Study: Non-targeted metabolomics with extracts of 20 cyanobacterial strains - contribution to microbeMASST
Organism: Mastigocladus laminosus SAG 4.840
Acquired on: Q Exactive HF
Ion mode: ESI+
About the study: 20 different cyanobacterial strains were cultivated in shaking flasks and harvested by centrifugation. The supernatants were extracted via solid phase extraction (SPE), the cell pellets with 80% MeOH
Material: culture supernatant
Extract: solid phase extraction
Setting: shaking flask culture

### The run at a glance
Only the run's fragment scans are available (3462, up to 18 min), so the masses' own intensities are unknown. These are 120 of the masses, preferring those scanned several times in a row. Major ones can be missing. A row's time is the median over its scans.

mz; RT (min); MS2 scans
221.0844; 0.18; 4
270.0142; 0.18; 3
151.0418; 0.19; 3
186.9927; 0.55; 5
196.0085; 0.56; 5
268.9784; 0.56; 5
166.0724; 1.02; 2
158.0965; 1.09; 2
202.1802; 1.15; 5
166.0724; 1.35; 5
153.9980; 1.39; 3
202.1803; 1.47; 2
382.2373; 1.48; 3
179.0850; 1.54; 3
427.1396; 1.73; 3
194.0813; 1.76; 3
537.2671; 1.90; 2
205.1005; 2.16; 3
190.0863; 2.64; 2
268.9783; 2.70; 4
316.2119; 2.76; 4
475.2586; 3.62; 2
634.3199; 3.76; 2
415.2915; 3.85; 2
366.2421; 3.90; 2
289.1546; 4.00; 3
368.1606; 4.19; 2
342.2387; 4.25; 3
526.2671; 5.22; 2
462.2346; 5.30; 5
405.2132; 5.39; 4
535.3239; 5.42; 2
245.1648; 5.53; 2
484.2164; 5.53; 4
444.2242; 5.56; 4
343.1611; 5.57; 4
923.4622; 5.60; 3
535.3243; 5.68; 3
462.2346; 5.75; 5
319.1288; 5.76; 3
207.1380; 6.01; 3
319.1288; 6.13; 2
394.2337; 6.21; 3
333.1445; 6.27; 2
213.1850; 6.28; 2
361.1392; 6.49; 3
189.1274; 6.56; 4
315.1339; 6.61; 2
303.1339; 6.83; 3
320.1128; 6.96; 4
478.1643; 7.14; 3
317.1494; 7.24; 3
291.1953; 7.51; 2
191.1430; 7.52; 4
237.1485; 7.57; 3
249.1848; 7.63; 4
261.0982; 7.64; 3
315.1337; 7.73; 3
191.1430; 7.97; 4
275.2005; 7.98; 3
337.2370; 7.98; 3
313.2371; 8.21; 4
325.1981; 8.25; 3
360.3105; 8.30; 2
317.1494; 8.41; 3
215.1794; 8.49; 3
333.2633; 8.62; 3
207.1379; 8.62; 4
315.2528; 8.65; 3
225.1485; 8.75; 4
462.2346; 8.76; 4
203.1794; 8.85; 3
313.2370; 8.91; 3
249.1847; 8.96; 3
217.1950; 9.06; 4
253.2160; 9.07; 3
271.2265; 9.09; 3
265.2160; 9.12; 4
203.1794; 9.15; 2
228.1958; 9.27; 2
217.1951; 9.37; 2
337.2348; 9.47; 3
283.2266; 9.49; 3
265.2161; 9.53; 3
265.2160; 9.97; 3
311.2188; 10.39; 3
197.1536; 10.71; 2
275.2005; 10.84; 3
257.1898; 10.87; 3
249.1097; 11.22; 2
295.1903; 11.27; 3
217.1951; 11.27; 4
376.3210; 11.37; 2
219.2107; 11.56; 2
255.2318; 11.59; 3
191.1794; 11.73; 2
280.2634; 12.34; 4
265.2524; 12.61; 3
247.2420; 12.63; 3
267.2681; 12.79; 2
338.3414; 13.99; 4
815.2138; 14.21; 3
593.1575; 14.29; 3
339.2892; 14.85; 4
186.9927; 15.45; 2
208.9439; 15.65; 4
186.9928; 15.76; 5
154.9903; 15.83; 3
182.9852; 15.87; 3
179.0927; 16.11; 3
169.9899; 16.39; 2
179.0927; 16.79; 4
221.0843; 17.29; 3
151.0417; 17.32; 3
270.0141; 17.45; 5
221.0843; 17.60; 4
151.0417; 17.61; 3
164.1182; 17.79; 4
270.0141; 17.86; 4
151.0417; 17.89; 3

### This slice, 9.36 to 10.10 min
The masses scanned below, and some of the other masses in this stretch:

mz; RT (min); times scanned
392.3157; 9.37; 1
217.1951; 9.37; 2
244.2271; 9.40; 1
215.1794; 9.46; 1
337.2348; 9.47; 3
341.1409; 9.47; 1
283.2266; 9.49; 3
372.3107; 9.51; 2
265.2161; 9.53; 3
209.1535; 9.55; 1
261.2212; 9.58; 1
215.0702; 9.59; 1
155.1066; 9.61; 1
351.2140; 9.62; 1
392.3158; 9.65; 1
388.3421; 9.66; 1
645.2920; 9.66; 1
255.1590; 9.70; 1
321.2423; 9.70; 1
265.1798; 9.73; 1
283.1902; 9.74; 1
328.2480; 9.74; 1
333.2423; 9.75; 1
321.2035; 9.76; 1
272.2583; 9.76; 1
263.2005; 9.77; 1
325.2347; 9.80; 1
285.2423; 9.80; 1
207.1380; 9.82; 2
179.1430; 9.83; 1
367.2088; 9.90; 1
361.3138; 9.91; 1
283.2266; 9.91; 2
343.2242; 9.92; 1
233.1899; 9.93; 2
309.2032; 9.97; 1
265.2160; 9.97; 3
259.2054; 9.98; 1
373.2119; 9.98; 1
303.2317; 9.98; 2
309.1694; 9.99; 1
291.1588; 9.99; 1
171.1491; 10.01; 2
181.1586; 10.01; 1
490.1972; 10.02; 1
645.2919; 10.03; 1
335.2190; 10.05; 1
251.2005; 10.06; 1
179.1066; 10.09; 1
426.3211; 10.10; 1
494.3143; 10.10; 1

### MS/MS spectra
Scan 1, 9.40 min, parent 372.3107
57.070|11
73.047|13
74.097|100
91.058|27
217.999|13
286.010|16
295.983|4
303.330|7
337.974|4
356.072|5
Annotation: The ion is C21H42NO4+.
Peaks: m/z 74.097 C4H12N+ | m/z 57.070 C4H9+

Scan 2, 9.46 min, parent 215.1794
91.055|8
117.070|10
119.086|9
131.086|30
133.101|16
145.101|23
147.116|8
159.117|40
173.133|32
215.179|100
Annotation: The ion is C16H23+.
Peaks: m/z 215.179 precursor | m/z 173.133 C13H17+ (loss of C3H6) | m/z 159.117 C12H15+ (loss of C4H8) | m/z 147.116 C11H15+ (loss of C5H8) | m/z 145.101 C11H13+ (loss of C5H10) | m/z 133.101 C10H13+ (loss of C6H10) | m/z 131.086 C10H11+ (loss of C6H12) | m/z 119.086 C9H11+ (loss of C7H12) | m/z 117.070 C9H9+ (loss of C7H14) | m/z 91.055 C7H7+ (loss of C9H16)

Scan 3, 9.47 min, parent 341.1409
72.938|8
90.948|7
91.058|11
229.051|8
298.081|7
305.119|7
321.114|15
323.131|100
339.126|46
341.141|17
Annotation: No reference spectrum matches. No confident formula. Mass differences fit H2O to 323.131.

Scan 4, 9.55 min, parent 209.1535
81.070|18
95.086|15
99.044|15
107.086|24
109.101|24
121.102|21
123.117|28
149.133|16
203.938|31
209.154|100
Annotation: The ion is C13H21O2+.
Peaks: m/z 209.154 precursor | m/z 149.133 C11H17+ (loss of C2H4O2) | m/z 123.117 C9H15+ (loss of C4H6O2) | m/z 121.102 C9H13+ (loss of C4H8O2) | m/z 109.101 C8H13+ (loss of C5H8O2) | m/z 107.086 C8H11+ (loss of C5H10O2) | m/z 99.044 C5H7O2+ (loss of C8H14) | m/z 95.086 C7H11+ (loss of C6H10O2) | m/z 81.070 C6H9+ (loss of C7H12O2)

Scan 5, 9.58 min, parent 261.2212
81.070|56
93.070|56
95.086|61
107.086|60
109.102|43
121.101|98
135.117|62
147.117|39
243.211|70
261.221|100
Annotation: A weak lead: FA 18:3, C18H30O2, [M+H-H2O]+.
Peaks: m/z 261.221 precursor | m/z 243.211 C18H27+ (loss of H2O) | m/z 147.117 C11H15+ (loss of C7H14O) | m/z 135.117 C10H15+ (loss of C8H14O) | m/z 121.101 C9H13+ (loss of C9H16O) | m/z 109.102 C8H13+ (loss of C10H16O) | m/z 107.086 C8H11+ (loss of C10H18O) | m/z 95.086 C7H11+ (loss of C11H18O) | m/z 93.070 C7H9+ (loss of C11H20O) | m/z 81.070 C6H9+ (loss of C12H20O)

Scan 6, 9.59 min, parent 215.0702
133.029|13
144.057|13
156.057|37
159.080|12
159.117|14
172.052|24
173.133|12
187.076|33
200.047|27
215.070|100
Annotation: The ion is C13H11O3+.
Peaks: m/z 215.070 precursor | m/z 200.047 C12H8O3+• | m/z 187.076 C12H11O2+ (loss of CO) | m/z 172.052 C11H8O2+• | m/z 159.080 C11H11O+ (loss of C2O2) | m/z 156.057 C11H8O+• | m/z 144.057 C10H8O+• | m/z 133.029 C8H5O2+ (loss of C5H6O)

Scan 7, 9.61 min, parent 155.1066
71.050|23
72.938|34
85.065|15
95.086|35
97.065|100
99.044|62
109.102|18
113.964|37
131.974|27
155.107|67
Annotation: Likely formula C9H14O2 ([M+H]+, ion C9H15O2+).
Peaks: m/z 155.107 precursor | m/z 109.102 C8H13+ (loss of CH2O2) | m/z 99.044 C5H7O2+ (loss of C4H8) | m/z 97.065 C6H9O+ (loss of C3H6O) | m/z 95.086 C7H11+ (loss of C2H4O2) | m/z 85.065 C5H9O+ (loss of C4H6O) | m/z 71.050 C4H7O+ (loss of C5H8O)

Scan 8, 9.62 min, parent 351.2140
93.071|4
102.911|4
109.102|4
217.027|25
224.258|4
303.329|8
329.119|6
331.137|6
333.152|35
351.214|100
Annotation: Tentative composition C18H32NaO5+. This ion alone may not settle the call.

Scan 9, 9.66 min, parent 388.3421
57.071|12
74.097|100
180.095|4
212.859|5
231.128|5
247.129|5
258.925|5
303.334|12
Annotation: The ion is C22H46NO4+. A better scan would help confirm this.
Peaks: m/z 74.097 C4H12N+ | m/z 57.071 C4H9+

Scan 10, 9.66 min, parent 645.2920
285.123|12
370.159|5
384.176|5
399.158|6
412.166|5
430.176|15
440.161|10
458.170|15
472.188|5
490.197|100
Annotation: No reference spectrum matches. Formula candidates: C35H41N4O8+ 0.14.

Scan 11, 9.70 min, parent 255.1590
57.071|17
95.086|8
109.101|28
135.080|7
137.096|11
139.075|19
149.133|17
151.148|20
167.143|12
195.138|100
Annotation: Likely formula C14H22O4 ([M+H]+, ion C14H23O4+).
Peaks: m/z 195.138 C12H19O2+ (loss of C2H4O2) | m/z 167.143 C11H19O+ (loss of C3H4O3) | m/z 151.148 C11H19+ (loss of C3H4O4) | m/z 149.133 C11H17+ (loss of C3H6O4) | m/z 139.075 C8H11O2+ (loss of C6H12O2) | m/z 137.096 C9H13O+ (loss of C5H10O3) | m/z 135.080 C9H11O+ (loss of C5H12O3) | m/z 109.101 C8H13+ (loss of C6H10O4) | m/z 95.086 C7H11+ (loss of C7H12O4) | m/z 57.071 C4H9+ (loss of C10H14O4)

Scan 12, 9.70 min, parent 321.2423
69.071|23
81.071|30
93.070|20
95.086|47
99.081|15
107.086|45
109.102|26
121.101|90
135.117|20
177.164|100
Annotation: The ion is C20H33O3+.
Peaks: m/z 177.164 C13H21+ (loss of C7H12O3) | m/z 135.117 C10H15+ (loss of C10H18O3) | m/z 121.101 C9H13+ | m/z 109.102 C8H13+ | m/z 107.086 C8H11+ | m/z 99.081 C6H11O+ | m/z 95.086 C7H11+ | m/z 93.070 C7H9+ | m/z 81.071 C6H9+ | m/z 69.071 C5H9+

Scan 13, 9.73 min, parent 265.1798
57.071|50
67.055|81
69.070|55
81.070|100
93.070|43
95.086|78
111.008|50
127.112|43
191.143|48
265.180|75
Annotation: The ion is C16H25O3+.
Peaks: m/z 265.180 precursor | m/z 191.143 C13H19O+ (loss of C3H6O2) | m/z 127.112 C8H15O+ (loss of C8H10O2) | m/z 111.008 C5H3O3+ (loss of C11H22) | m/z 95.086 C7H11+ (loss of C9H14O3) | m/z 93.070 C7H9+ (loss of C9H16O3) | m/z 81.070 C6H9+ (loss of C10H16O3) | m/z 69.070 C5H9+ (loss of C11H16O3) | m/z 67.055 C5H7+ (loss of C11H18O3) | m/z 57.071 C4H9+
Structure candidates for C16H24O3 [M+H]+, most likely first: 4-hydroxy-6-undec-10-enylpyran-2-one, C=CCCCCCCCCCc1cc(O)cc(=O)o1, p=7% | not listed, p=93%

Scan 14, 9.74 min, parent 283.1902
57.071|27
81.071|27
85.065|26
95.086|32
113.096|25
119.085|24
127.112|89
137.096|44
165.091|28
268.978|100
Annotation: Likely formula C16H26O4 ([M+H]+, ion C16H27O4+).
Peaks: m/z 165.091 C10H13O2+ (loss of C6H14O2) | m/z 137.096 C9H13O+ (loss of C7H14O3) | m/z 127.112 C8H15O+ (loss of C8H12O3) | m/z 119.085 C9H11+ (loss of C7H16O4) | m/z 113.096 C7H13O+ (loss of C9H14O3) | m/z 95.086 C7H11+ (loss of C9H16O4) | m/z 85.065 C5H9O+ (loss of C11H18O3) | m/z 81.071 C6H9+ | m/z 57.071 C4H9+

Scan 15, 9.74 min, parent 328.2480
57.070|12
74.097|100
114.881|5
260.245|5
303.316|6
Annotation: Tentative composition C18H34NO4+.
Peaks: m/z 74.097 C4H12N+ | m/z 57.070 C4H9+

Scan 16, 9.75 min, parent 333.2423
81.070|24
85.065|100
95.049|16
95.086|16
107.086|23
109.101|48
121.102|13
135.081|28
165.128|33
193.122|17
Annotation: The ion is C21H33O3+.
Peaks: m/z 193.122 C12H17O2+ (loss of C9H16O) | m/z 165.128 C11H17O+ (loss of C10H16O2) | m/z 135.081 C9H11O+ (loss of C12H22O2) | m/z 121.102 C9H13+ | m/z 109.101 C8H13+ | m/z 107.086 C8H11+ | m/z 95.086 C7H11+ | m/z 95.049 C6H7O+ | m/z 85.065 C5H9O+ | m/z 81.070 C6H9+
Structure candidates, most likely first: Alfaxalone, CC(=O)C1CCC2C3CCC4CC(O)CCC4(C)C3C(=O)CC12C as [M+H]+, p=48% | 14-(furan-3-yl)-3,7,11-trimethyltetradeca-6,10-dienoic acid, CC(=CCCC(C)CC(=O)O)CCC=C(C)CCCc1ccoc1 as [M+H]+, p=8% | CCC1OC(=O)C(C)=CC(C)C(O)C(C)CC(C)C(=O)C(C)=CC1C as [M+H-H2O]+, p=4% | not listed, p=40%

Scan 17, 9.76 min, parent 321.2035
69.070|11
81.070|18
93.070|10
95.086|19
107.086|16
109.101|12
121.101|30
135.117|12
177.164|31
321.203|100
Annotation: Tentative composition C17H30NaO4+.
Peaks: m/z 321.203 precursor | m/z 177.164 C13H21+ (loss of C4H9NaO4) | m/z 135.117 C10H15+ (loss of C7H15NaO4) | m/z 121.101 C9H13+ | m/z 109.101 C8H13+ | m/z 107.086 C8H11+ | m/z 95.086 C7H11+ | m/z 93.070 C7H9+ | m/z 81.070 C6H9+ | m/z 69.070 C5H9+

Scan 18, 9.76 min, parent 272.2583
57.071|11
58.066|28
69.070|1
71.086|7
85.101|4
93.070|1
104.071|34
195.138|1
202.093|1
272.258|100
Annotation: Likely 2-(Dodecyldimethylammonio)acetate, CCCCCCCCCCCC[N+](C)(C)CC(=O)[O-] or a close isomer (C16H33NO2, [M+H]+). Likely class: Carboxylic acids and derivatives.
Peaks: m/z 272.258 precursor | m/z 104.071 C4H10NO2+ (loss of C12H24) | m/z 85.101 C6H13+ (loss of C10H21NO2) | m/z 71.086 C5H11+ | m/z 58.066 C3H8N+ | m/z 57.071 C4H9+

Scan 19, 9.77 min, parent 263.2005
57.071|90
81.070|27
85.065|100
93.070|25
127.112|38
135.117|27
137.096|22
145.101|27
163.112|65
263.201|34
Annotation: The ion is C17H27O2+.
Peaks: m/z 263.201 precursor | m/z 163.112 C11H15O+ (loss of C6H12O) | m/z 145.101 C11H13+ (loss of C6H14O2) | m/z 137.096 C9H13O+ (loss of C8H14O) | m/z 135.117 C10H15+ (loss of C7H12O2) | m/z 127.112 C8H15O+ (loss of C9H12O) | m/z 93.070 C7H9+ (loss of C10H18O2) | m/z 85.065 C5H9O+ (loss of C12H18O) | m/z 81.070 C6H9+ (loss of C11H18O2) | m/z 57.071 C4H9+

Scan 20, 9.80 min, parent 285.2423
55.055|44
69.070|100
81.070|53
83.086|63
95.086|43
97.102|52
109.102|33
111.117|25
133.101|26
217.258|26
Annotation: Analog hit: FA 14:1 | [M+H]+ | delta +58.0419 | +C3H6O. 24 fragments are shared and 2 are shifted. Formula C17H32O3, [M+H]+. Treat the relationship as a lead only.
Peaks: m/z 111.117 C8H15+ (loss of C9H18O3) | m/z 109.102 C8H13+ (loss of C9H20O3) | m/z 97.102 C7H13+ (loss of C10H20O3) | m/z 95.086 C7H11+ (loss of C10H22O3) | m/z 83.086 C6H11+ | m/z 81.070 C6H9+ | m/z 69.070 C5H9+ | m/z 55.055 C4H7+

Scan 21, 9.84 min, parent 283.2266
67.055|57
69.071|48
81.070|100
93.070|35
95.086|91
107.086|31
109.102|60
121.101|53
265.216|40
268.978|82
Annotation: The ion is C17H31O3+.
Peaks: m/z 265.216 C17H29O2+ (loss of H2O) | m/z 121.101 C9H13+ (loss of C8H18O3) | m/z 109.102 C8H13+ (loss of C9H18O3) | m/z 107.086 C8H11+ (loss of C9H20O3) | m/z 95.086 C7H11+ (loss of C10H20O3) | m/z 93.070 C7H9+ (loss of C10H22O3) | m/z 81.070 C6H9+ | m/z 69.071 C5H9+ | m/z 67.055 C5H7+

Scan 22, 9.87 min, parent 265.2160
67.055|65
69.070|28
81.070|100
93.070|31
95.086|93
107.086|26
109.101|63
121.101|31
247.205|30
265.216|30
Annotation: The ion is C17H29O2+.
Peaks: m/z 265.216 precursor | m/z 247.205 C17H27O+ (loss of H2O) | m/z 121.101 C9H13+ (loss of C8H16O2) | m/z 109.101 C8H13+ (loss of C9H16O2) | m/z 107.086 C8H11+ (loss of C9H18O2) | m/z 95.086 C7H11+ (loss of C10H18O2) | m/z 93.070 C7H9+ (loss of C10H20O2) | m/z 81.070 C6H9+ (loss of C11H20O2) | m/z 69.070 C5H9+ (loss of C12H20O2) | m/z 67.055 C5H7+ (loss of C12H22O2)

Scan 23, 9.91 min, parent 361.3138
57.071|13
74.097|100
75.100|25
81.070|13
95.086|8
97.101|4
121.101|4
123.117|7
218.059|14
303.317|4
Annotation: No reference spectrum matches. No confident formula. Small ions: 123.117 C9H15+, 95.086 C7H11+, 81.070 C6H9+, 74.097 C4H12N+.

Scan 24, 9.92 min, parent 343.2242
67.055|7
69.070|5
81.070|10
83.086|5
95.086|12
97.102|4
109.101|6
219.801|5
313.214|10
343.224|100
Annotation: The ion is C20H32NaO3+. This ion alone may not settle the call.
Peaks: m/z 343.224 precursor | m/z 313.214 C19H30NaO2+ (loss of CH2O) | m/z 109.101 C8H13+ | m/z 97.102 C7H13+ | m/z 95.086 C7H11+ | m/z 83.086 C6H11+ | m/z 81.070 C6H9+ | m/z 69.070 C5H9+ | m/z 67.055 C5H7+

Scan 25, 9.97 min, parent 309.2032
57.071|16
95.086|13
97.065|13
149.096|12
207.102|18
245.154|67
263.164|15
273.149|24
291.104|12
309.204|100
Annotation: Tentative composition C16H30NaO4+. This spectrum alone may not be enough to confirm it.

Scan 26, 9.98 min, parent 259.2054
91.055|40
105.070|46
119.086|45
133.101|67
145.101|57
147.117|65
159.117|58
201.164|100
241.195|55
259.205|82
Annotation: The ion is C18H27O+.
Peaks: m/z 259.205 precursor | m/z 241.195 C18H25+ (loss of H2O) | m/z 201.164 C15H21+ (loss of C3H6O) | m/z 159.117 C12H15+ (loss of C6H12O) | m/z 147.117 C11H15+ (loss of C7H12O) | m/z 145.101 C11H13+ (loss of C7H14O) | m/z 133.101 C10H13+ (loss of C8H14O) | m/z 119.086 C9H11+ (loss of C9H16O) | m/z 105.070 C8H9+ (loss of C10H18O) | m/z 91.055 C7H7+ (loss of C11H20O)

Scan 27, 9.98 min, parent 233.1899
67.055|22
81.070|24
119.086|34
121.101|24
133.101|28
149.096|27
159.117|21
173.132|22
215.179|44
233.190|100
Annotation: The ion is C16H25O+.
Peaks: m/z 233.190 precursor | m/z 215.179 C16H23+ (loss of H2O) | m/z 173.132 C13H17+ (loss of C3H8O) | m/z 159.117 C12H15+ (loss of C4H10O) | m/z 149.096 C10H13O+ (loss of C6H12) | m/z 133.101 C10H13+ (loss of C6H12O) | m/z 121.101 C9H13+ (loss of C7H12O) | m/z 119.086 C9H11+ (loss of C7H14O) | m/z 81.070 C6H9+ (loss of C10H16O) | m/z 67.055 C5H7+ (loss of C11H18O)

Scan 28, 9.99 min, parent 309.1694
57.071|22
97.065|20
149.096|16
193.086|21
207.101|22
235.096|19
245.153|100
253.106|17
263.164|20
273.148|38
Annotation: The ion is C17H25O5+.
Peaks: m/z 273.148 C17H21O3+ (loss of 2 H2O) | m/z 245.153 C16H21O2+ (loss of CH2O2 + H2O) | m/z 235.096 C13H15O4+ (loss of C4H10O) | m/z 207.101 C12H15O3+ (loss of C5H10O2) | m/z 193.086 C11H13O3+ (loss of C6H12O2) | m/z 149.096 C10H13O+ (loss of C7H12O4) | m/z 97.065 C6H9O+ | m/z 57.071 C4H9+

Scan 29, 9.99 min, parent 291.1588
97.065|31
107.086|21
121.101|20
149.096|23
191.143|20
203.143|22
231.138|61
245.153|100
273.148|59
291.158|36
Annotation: The ion is C17H23O4+.
Peaks: m/z 291.158 precursor | m/z 245.153 C16H21O2+ (loss of CH2O2) | m/z 231.138 C15H19O2+ (loss of C2H4O2) | m/z 203.143 C14H19O+ (loss of C3H4O3) | m/z 191.143 C13H19O+ (loss of C4H4O3) | m/z 149.096 C10H13O+ (loss of C7H10O3) | m/z 121.101 C9H13+ (loss of C8H10O4) | m/z 107.086 C8H11+ (loss of C9H12O4) | m/z 97.065 C6H9O+ (loss of C11H14O3)

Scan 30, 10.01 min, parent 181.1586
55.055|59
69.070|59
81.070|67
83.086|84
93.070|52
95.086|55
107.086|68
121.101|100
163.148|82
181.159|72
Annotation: The ion is C12H21O+.
Peaks: m/z 181.159 precursor | m/z 163.148 C12H19+ (loss of H2O) | m/z 121.101 C9H13+ (loss of C3H8O) | m/z 107.086 C8H11+ (loss of C4H10O) | m/z 95.086 C7H11+ (loss of C5H10O) | m/z 93.070 C7H9+ (loss of C5H12O) | m/z 83.086 C6H11+ (loss of C6H10O) | m/z 81.070 C6H9+ (loss of C6H12O) | m/z 69.070 C5H9+ (loss of C7H12O) | m/z 55.055 C4H7+ (loss of C8H14O)

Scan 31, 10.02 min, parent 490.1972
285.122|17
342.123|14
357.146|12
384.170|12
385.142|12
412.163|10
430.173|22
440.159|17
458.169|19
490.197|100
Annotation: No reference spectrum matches. No confident formula.

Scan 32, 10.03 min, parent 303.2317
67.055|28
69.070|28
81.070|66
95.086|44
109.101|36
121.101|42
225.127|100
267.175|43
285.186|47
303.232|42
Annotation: The ion is C20H31O2+.
Peaks: m/z 303.232 precursor | m/z 121.101 C9H13+ (loss of C11H18O2) | m/z 109.101 C8H13+ (loss of C12H18O2) | m/z 95.086 C7H11+ | m/z 81.070 C6H9+ | m/z 69.070 C5H9+ | m/z 67.055 C5H7+
Structure candidates for C20H30O2 [M+H]+, most likely first: peretinoin, CC(C)=CCCC(C)=CCCC(C)=CC=CC(C)=CC(=O)O, p=19% | not listed, p=81%

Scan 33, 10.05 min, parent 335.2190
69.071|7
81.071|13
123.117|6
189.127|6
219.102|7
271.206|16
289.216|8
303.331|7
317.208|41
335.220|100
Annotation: The ion is C18H32NaO4+. This ion alone may not settle the call.

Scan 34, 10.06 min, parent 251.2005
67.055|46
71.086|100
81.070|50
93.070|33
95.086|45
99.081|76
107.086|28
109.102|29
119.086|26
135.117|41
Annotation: The ion is C16H27O2+.
Peaks: m/z 135.117 C10H15+ (loss of C6H12O2) | m/z 119.086 C9H11+ (loss of C7H16O2) | m/z 109.102 C8H13+ (loss of C8H14O2) | m/z 107.086 C8H11+ (loss of C8H16O2) | m/z 99.081 C6H11O+ (loss of C10H16O) | m/z 95.086 C7H11+ (loss of C9H16O2) | m/z 93.070 C7H9+ (loss of C9H18O2) | m/z 81.070 C6H9+ (loss of C10H18O2) | m/z 71.086 C5H11+ (loss of C11H16O2) | m/z 67.055 C5H7+ (loss of C11H20O2)

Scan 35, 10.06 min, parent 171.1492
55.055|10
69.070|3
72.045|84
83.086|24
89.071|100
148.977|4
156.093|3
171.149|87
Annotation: Likely formula C9H18N2O ([M+H]+, ion C9H19N2O+).
Peaks: m/z 171.149 precursor | m/z 89.071 C3H9N2O+ (loss of C6H10) | m/z 83.086 C6H11+ (loss of C3H8N2O) | m/z 72.045 C3H6NO+ (loss of C6H13N) | m/z 55.055 C4H7+ (loss of C5H12N2O)
Structure candidates for C9H18N2O [M+H]+, most likely first: 3-Cyclohexyl-1,1-dimethylurea, CN(C)C(=O)NC1CCCCC1, p=28% | not listed, p=72%

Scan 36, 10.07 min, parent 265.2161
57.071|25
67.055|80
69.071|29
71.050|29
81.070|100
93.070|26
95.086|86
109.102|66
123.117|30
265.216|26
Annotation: The ion is C17H29O2+.
Peaks: m/z 265.216 precursor | m/z 123.117 C9H15+ (loss of C8H14O2) | m/z 109.102 C8H13+ (loss of C9H16O2) | m/z 95.086 C7H11+ (loss of C10H18O2) | m/z 93.070 C7H9+ (loss of C10H20O2) | m/z 81.070 C6H9+ (loss of C11H20O2) | m/z 71.050 C4H7O+ (loss of C13H22O) | m/z 69.071 C5H9+ (loss of C12H20O2) | m/z 67.055 C5H7+ (loss of C12H22O2) | m/z 57.071 C4H9+

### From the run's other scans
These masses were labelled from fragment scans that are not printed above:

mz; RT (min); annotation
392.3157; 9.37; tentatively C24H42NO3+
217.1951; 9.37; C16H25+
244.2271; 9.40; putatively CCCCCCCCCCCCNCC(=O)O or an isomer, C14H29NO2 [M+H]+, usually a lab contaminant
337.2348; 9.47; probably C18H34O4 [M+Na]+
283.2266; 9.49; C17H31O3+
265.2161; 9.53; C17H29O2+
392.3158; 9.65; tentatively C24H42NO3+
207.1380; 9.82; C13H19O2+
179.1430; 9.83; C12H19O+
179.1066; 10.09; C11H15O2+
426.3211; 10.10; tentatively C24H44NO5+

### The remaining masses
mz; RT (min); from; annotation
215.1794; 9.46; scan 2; C16H23+
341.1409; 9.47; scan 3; not assigned
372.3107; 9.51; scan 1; C21H42NO4+
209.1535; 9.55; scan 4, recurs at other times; C13H21O2+ (perhaps background, or a peak's tail)
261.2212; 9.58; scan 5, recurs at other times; tentatively FA 18:3, C18H30O2 [M+H-H2O]+ (perhaps background, or a peak's tail)
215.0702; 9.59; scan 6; C13H11O3+
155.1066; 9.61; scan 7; probably C9H14O2 [M+H]+
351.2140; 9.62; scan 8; tentatively C18H32NaO5+
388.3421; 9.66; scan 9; probably C22H46NO4+
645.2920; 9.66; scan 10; not assigned
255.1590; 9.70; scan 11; probably C14H22O4 [M+H]+
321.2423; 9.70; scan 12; C20H33O3+
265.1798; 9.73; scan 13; C16H25O3+
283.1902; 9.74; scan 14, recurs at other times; probably C16H26O4 [M+H]+ (perhaps background, or a peak's tail)
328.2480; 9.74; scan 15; tentatively C18H34NO4+
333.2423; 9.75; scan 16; C21H33O3+
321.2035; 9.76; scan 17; tentatively C17H30NaO4+
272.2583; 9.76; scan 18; likely 2-(Dodecyldimethylammonio)acetate or an isomer, C16H33NO2 [M+H]+, usually a lab contaminant
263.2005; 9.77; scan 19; C17H27O2+
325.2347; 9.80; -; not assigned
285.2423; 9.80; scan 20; probably C17H32O3 [M+H]+
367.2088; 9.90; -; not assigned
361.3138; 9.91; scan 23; not assigned
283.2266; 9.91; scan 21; C17H31O3+
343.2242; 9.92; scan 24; probably C20H32NaO3+
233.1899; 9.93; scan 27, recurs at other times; C16H25O+ (perhaps background, or a peak's tail)
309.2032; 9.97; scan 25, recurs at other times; tentatively C16H30NaO4+ (perhaps background, or a peak's tail)
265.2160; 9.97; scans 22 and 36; C17H29O2+
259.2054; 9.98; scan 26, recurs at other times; C18H27O+ (perhaps background, or a peak's tail)
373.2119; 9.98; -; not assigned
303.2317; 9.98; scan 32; C20H31O2+
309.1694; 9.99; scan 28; C17H25O5+
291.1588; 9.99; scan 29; C17H23O4+
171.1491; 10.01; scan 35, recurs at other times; probably C9H18N2O [M+H]+ (perhaps background, or a peak's tail)
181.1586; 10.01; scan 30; C12H21O+
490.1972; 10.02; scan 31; not assigned
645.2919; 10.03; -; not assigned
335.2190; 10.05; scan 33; probably C18H32NaO4+
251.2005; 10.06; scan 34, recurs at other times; C16H27O2+ (perhaps background, or a peak's tail)
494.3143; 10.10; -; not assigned